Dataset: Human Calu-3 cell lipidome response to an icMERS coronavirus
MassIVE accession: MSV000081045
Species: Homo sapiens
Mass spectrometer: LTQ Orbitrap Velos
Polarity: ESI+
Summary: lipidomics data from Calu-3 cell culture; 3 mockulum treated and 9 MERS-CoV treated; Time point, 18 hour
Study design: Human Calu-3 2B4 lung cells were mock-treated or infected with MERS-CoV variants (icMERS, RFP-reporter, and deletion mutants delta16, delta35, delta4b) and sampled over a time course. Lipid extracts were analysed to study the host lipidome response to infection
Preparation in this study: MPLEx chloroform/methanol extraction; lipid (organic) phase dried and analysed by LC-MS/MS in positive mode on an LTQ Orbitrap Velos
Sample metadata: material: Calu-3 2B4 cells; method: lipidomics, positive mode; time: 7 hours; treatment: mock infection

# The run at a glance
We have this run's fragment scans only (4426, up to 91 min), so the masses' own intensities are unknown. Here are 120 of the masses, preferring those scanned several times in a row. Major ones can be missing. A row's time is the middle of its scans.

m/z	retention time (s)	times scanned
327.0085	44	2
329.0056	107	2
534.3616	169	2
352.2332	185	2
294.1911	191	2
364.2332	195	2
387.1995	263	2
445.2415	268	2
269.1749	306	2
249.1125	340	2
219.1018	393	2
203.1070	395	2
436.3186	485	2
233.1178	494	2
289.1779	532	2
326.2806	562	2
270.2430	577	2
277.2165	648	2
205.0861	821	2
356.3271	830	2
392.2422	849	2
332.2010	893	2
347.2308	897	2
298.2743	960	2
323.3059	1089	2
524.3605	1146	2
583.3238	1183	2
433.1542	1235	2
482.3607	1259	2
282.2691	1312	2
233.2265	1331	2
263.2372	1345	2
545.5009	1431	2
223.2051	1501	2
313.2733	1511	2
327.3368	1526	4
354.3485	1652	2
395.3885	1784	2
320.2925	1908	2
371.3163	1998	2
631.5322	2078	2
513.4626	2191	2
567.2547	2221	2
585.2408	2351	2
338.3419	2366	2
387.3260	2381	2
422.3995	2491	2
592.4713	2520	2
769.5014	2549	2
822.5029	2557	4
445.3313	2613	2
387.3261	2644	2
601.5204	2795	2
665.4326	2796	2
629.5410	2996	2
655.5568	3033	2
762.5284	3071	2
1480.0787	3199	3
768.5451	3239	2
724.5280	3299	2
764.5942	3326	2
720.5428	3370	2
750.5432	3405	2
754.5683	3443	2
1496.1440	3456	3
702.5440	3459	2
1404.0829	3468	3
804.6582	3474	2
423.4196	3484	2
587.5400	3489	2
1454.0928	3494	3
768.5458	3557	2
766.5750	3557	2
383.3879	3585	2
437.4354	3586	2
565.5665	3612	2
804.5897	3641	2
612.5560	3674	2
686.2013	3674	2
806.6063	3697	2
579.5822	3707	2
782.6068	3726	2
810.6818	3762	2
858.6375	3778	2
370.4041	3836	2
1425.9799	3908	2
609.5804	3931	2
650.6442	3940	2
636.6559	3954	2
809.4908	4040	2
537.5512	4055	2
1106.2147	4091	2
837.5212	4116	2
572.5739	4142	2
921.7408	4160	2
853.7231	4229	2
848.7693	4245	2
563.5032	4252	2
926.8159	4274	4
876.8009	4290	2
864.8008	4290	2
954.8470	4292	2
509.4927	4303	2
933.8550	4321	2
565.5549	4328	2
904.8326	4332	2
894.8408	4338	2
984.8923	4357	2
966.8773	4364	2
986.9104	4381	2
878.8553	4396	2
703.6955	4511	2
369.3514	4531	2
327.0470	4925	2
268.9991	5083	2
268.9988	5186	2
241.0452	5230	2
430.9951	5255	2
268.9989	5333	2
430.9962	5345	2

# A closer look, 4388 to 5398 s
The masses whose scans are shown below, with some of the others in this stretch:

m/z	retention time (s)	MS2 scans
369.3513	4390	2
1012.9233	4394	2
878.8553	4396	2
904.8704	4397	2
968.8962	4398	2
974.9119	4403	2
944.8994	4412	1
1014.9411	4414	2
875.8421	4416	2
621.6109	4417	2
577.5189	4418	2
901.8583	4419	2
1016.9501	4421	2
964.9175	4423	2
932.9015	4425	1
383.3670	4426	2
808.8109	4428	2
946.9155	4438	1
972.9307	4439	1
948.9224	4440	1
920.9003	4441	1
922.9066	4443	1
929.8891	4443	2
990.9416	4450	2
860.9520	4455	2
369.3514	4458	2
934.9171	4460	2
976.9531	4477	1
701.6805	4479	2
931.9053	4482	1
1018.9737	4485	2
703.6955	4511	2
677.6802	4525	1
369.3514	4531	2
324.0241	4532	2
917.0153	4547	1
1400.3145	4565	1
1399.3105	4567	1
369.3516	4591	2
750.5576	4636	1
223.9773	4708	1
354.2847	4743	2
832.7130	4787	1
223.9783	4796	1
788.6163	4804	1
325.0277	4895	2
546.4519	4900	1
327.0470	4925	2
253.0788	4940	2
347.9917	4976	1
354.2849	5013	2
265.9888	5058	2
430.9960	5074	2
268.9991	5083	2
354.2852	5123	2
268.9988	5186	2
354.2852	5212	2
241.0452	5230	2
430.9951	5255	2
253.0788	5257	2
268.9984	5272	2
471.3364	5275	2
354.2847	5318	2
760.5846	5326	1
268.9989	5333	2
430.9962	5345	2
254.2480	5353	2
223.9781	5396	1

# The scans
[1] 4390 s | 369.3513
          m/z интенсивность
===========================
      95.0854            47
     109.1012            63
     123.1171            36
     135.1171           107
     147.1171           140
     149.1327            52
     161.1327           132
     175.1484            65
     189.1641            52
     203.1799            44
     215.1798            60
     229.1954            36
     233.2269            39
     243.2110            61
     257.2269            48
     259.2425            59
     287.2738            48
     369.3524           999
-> The ion is C27H45+.
Fragment ions: 95.0854: C7H11+; 109.1012: C8H13+; 123.1171: C9H15+; 135.1171: C10H15+; 147.1171: C11H15+; 149.1327: C11H17+; 161.1327: C12H17+; 175.1484: C13H19+ (loss of C14H26); 189.1641: C14H21+ (loss of C13H24); 203.1799: C15H23+ (loss of C12H22); 215.1798: C16H23+ (loss of C11H22); 229.1954: C17H25+ (loss of C10H20); 233.2269: C17H29+ (loss of C10H16); 243.2110: C18H27+ (loss of C9H18); 257.2269: C19H29+ (loss of C8H16); 259.2425: C19H31+ (loss of C8H14); 287.2738: C21H35+ (loss of C6H10); 369.3524: precursor

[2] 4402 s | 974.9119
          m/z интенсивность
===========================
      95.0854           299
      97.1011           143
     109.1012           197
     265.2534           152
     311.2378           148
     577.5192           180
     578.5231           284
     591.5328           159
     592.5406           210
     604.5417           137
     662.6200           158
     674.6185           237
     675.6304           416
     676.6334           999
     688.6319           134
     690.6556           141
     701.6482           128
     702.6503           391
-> [M+NH4]+ of TG 59:2, C62H116O6 (rule-based lipid annotation).
Fragment ions: 95.0854: C7H11+; 97.1011: C7H13+; 109.1012: C8H13+; 265.2534: C18H33O+; 311.2378: C22H31O+; 577.5192: C37H69O4+; 604.5417: C39H72O4+•; 675.6304: C44H83O4+; 702.6503: C46H86O4+•

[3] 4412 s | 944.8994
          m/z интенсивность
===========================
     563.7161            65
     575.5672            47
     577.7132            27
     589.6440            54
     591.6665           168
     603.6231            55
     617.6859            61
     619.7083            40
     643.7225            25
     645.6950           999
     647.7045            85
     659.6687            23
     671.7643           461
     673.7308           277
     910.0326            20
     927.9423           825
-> Best ion formula, uncertain: C61H118NO5+. This scan alone may not settle the call.

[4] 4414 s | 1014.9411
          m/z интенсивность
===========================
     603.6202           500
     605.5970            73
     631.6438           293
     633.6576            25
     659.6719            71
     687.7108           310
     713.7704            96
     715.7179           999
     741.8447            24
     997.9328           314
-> The ion is C65H124NO6+. This scan alone may not settle the call.

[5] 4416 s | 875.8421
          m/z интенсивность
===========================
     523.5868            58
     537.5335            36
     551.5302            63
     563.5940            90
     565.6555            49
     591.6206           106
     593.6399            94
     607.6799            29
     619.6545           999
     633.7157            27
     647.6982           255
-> The ion is C57H111O5+. This scan alone may not settle the call.

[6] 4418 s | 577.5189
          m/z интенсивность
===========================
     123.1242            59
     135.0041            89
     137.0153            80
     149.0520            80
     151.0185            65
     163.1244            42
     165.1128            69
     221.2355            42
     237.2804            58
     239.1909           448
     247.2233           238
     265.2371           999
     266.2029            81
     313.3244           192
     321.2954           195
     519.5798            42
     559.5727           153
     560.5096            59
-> Best ion formula, uncertain: C37H69O4+. This scan alone may not settle the call.

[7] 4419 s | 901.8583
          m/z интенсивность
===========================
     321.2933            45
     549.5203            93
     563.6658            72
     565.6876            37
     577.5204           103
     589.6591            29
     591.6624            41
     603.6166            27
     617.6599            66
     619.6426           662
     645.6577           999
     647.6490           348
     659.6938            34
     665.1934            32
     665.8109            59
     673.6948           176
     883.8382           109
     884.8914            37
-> Ion C59H113O5+, likely [M+H]+ of C59H112O5; structure open.

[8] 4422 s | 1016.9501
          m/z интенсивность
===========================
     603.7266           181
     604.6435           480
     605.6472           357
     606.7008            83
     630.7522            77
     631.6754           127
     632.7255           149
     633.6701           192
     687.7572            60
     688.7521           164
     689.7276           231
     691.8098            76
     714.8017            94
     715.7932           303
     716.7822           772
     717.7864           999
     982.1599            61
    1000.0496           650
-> Best ion formula, uncertain: C65H124NO6+. The selected precursor is its M+2 isotope peak.

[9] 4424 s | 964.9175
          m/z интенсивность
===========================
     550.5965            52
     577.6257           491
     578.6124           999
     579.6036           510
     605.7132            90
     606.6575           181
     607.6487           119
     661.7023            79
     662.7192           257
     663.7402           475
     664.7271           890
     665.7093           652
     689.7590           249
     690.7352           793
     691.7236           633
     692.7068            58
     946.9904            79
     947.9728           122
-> Best ion formula, uncertain: C61H120NO6+. The selected precursor is its M+2 isotope peak.

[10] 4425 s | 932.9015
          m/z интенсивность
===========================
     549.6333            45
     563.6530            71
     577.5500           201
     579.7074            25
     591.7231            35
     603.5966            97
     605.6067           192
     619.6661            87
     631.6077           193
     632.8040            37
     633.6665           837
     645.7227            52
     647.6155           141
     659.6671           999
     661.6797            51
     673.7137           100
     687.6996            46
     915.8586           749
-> Best ion formula, uncertain: C60H118NO5+. This scan alone may not settle the call.

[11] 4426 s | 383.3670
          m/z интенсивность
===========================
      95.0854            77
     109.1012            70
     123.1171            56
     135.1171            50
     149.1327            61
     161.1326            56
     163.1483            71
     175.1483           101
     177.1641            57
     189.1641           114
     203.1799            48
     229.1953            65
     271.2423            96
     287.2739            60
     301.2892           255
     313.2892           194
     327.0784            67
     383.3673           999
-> The ion is C28H47+.
Fragment ions: 95.0854: C7H11+; 109.1012: C8H13+; 123.1171: C9H15+; 135.1171: C10H15+; 149.1327: C11H17+; 161.1326: C12H17+; 163.1483: C12H19+; 175.1483: C13H19+; 177.1641: C13H21+; 189.1641: C14H21+ (loss of C14H26); 203.1799: C15H23+ (loss of C13H24); 229.1953: C17H25+ (loss of C11H22); 271.2423: C20H31+ (loss of C8H16); 287.2739: C21H35+ (loss of C7H12); 301.2892: C22H37+ (loss of C6H10); 313.2892: C23H37+ (loss of C5H10); 383.3673: precursor

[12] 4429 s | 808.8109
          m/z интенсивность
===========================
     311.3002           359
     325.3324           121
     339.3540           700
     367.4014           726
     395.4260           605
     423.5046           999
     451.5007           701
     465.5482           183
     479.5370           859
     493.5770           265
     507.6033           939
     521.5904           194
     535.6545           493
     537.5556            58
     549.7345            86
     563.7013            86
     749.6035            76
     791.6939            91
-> Best ion formula, uncertain: C52H106NO4+. This scan alone may not settle the call.

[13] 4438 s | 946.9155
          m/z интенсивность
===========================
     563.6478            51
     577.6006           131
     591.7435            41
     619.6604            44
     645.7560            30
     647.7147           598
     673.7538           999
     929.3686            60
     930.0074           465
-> Best ion formula, uncertain: C61H120NO5+. This scan alone may not settle the call.

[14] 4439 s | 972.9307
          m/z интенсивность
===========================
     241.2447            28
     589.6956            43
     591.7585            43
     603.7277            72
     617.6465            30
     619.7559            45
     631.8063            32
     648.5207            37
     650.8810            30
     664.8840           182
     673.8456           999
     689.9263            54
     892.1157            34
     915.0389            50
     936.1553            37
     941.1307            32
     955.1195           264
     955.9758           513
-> Best ion formula, uncertain: C63H122NO5+. This scan alone may not settle the call.

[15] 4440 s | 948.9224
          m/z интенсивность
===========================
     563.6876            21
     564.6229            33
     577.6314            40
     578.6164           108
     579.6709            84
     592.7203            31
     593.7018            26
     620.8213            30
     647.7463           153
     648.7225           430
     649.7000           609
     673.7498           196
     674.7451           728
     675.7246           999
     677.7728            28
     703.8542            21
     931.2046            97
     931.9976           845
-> Best ion formula, uncertain: C61H120NO5+. The selected precursor is its M+2 isotope peak.

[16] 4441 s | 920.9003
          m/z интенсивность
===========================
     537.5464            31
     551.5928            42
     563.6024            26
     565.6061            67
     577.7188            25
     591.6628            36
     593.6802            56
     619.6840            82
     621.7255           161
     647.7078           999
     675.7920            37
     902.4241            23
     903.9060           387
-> Best ion formula, uncertain: C59H118NO5+.
Fragment ions: 647.7078: C45H91O+

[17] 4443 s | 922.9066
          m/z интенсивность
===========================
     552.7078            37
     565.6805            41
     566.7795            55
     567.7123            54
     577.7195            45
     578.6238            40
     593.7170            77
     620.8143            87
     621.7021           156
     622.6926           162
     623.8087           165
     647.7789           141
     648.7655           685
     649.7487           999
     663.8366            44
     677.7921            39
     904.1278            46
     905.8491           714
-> Best ion formula, uncertain: C59H118NO5+. The selected precursor is its M+2 isotope peak.

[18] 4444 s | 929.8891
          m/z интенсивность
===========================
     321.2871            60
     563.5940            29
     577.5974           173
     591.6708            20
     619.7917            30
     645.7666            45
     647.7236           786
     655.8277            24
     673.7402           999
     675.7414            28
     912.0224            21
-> Best ion formula, uncertain: C61H117O5+. Another ion of the same compound would help confirm this.

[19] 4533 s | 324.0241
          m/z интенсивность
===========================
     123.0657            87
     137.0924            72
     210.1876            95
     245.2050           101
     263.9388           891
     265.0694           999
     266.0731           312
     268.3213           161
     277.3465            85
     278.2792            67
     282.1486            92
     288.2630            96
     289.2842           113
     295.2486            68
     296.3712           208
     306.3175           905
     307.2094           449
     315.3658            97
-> Small ions: 123.0657 C4H11O4+.

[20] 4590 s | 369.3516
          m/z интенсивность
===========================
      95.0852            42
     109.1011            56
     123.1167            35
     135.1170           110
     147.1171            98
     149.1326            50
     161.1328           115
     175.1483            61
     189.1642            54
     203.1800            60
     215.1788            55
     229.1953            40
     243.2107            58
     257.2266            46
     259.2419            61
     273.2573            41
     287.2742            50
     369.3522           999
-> The ion is C27H45+. Class: Steroids and steroid derivatives.
Fragment ions: 95.0852: C7H11+; 109.1011: C8H13+; 123.1167: C9H15+; 135.1170: C10H15+; 147.1171: C11H15+; 149.1326: C11H17+; 161.1328: C12H17+; 175.1483: C13H19+ (loss of C14H26); 189.1642: C14H21+ (loss of C13H24); 203.1800: C15H23+ (loss of C12H22); 215.1788: C16H23+ (loss of C11H22); 229.1953: C17H25+ (loss of C10H20); 243.2107: C18H27+ (loss of C9H18); 257.2266: C19H29+ (loss of C8H16); 259.2419: C19H31+ (loss of C8H14); 273.2573: C20H33+ (loss of C7H12); 287.2742: C21H35+ (loss of C6H10); 369.3522: precursor

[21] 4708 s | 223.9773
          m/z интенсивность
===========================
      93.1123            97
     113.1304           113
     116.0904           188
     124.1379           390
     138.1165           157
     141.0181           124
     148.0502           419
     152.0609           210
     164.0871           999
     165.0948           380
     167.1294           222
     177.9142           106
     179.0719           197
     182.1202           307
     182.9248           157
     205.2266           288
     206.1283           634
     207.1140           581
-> No confident match or formula.

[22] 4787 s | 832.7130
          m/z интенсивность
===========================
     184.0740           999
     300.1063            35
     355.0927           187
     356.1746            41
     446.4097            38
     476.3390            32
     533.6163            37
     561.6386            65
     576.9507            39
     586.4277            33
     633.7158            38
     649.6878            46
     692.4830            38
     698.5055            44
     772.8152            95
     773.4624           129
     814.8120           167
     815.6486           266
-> [M+H]+ of PC O-40:0, C48H98NO7P (rule-based lipid annotation).
Fragment ions: 184.0740: C5H15NO4P+; 649.6878: C44H89O2+ (loss of C4H10NO5P)

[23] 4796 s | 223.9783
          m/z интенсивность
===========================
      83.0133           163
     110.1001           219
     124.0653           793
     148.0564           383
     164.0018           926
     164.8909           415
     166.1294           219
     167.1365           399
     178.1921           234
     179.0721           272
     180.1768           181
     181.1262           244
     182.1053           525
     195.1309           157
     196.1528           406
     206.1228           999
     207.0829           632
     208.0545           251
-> Unassigned.

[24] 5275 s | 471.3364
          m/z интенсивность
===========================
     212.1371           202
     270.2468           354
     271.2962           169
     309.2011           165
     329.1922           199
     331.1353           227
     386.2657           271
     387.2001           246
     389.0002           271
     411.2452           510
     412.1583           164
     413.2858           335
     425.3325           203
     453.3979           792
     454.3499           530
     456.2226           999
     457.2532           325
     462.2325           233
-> Neutral losses: CH2O2 to 425.3325.

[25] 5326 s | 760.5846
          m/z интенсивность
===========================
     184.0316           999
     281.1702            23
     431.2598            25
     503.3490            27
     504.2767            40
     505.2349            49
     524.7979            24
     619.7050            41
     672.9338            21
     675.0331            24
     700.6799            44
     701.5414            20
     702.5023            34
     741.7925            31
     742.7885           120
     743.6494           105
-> The ion is C42H83NO8P+. Class: Glycerophospholipids.

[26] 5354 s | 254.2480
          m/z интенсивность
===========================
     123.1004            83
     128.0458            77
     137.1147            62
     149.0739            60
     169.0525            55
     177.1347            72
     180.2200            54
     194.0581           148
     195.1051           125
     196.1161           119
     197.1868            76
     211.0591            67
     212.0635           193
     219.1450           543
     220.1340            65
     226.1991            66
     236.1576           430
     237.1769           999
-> The ion is C16H32NO+. This scan alone may not settle the call. Much of the strong signal is not assigned to this ion.

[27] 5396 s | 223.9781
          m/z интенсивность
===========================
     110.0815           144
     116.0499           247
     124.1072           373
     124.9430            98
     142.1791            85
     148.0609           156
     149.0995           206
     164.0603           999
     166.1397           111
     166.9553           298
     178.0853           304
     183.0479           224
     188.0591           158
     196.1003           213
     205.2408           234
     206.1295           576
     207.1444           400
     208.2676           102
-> Unassigned.

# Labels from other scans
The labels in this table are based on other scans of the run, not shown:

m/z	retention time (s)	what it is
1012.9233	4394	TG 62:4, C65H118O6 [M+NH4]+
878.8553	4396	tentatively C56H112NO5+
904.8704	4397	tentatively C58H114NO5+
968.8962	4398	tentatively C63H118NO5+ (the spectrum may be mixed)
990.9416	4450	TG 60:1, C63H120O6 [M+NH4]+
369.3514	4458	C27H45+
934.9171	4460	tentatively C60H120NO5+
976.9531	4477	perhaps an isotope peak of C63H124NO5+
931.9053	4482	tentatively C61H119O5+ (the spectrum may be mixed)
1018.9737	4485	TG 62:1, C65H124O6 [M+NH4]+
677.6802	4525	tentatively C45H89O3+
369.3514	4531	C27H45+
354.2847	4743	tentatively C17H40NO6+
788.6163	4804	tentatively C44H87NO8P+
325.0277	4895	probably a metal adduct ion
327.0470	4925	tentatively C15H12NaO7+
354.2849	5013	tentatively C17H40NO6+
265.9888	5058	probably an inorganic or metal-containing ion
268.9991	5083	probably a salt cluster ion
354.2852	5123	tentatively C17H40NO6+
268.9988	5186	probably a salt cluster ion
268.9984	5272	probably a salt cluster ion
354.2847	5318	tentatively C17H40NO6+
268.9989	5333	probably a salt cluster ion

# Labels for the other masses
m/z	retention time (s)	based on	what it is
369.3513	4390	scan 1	C27H45+
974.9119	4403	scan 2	TG 59:2, C62H116O6 [M+NH4]+
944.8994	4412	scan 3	tentatively C61H118NO5+
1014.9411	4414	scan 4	probably C65H124NO6+
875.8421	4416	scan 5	probably C57H111O5+
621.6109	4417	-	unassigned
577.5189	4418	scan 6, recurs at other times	tentatively C37H69O4+ (perhaps background, or a peak's tail)
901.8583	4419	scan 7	probably C59H112O5 [M+H]+
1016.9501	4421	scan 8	perhaps an isotope peak of C65H124NO6+
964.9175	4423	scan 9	perhaps an isotope peak of C61H120NO6+
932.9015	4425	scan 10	tentatively C60H118NO5+
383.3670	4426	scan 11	C28H47+
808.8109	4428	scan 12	tentatively C52H106NO4+
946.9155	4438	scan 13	tentatively C61H120NO5+
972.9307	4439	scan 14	tentatively C63H122NO5+
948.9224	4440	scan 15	perhaps an isotope peak of C61H120NO5+
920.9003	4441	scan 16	tentatively C59H118NO5+
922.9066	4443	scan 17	perhaps an isotope peak of C59H118NO5+
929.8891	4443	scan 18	tentatively C61H117O5+
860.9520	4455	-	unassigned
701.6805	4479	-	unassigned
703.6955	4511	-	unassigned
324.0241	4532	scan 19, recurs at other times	unassigned (perhaps background, or a peak's tail)
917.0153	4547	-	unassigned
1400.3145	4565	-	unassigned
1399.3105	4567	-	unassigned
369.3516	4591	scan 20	C27H45+
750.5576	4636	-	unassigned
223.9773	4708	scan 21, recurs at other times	unassigned (perhaps background, or a peak's tail)
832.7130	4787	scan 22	PC O-40:0, C48H98NO7P [M+H]+
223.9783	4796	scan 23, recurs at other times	unassigned (perhaps background, or a peak's tail)
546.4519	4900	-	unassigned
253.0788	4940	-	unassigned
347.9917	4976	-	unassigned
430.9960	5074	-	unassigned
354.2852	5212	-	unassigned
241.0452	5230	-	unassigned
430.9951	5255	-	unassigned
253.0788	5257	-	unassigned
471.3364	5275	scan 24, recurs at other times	unassigned (perhaps background, or a peak's tail)
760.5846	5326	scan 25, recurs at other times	C42H83NO8P+ (perhaps background, or a peak's tail)
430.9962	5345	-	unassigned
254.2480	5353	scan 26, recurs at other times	probably C16H32NO+ (the spectrum may be mixed) (perhaps background, or a peak's tail)
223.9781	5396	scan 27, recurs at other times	unassigned (perhaps background, or a peak's tail)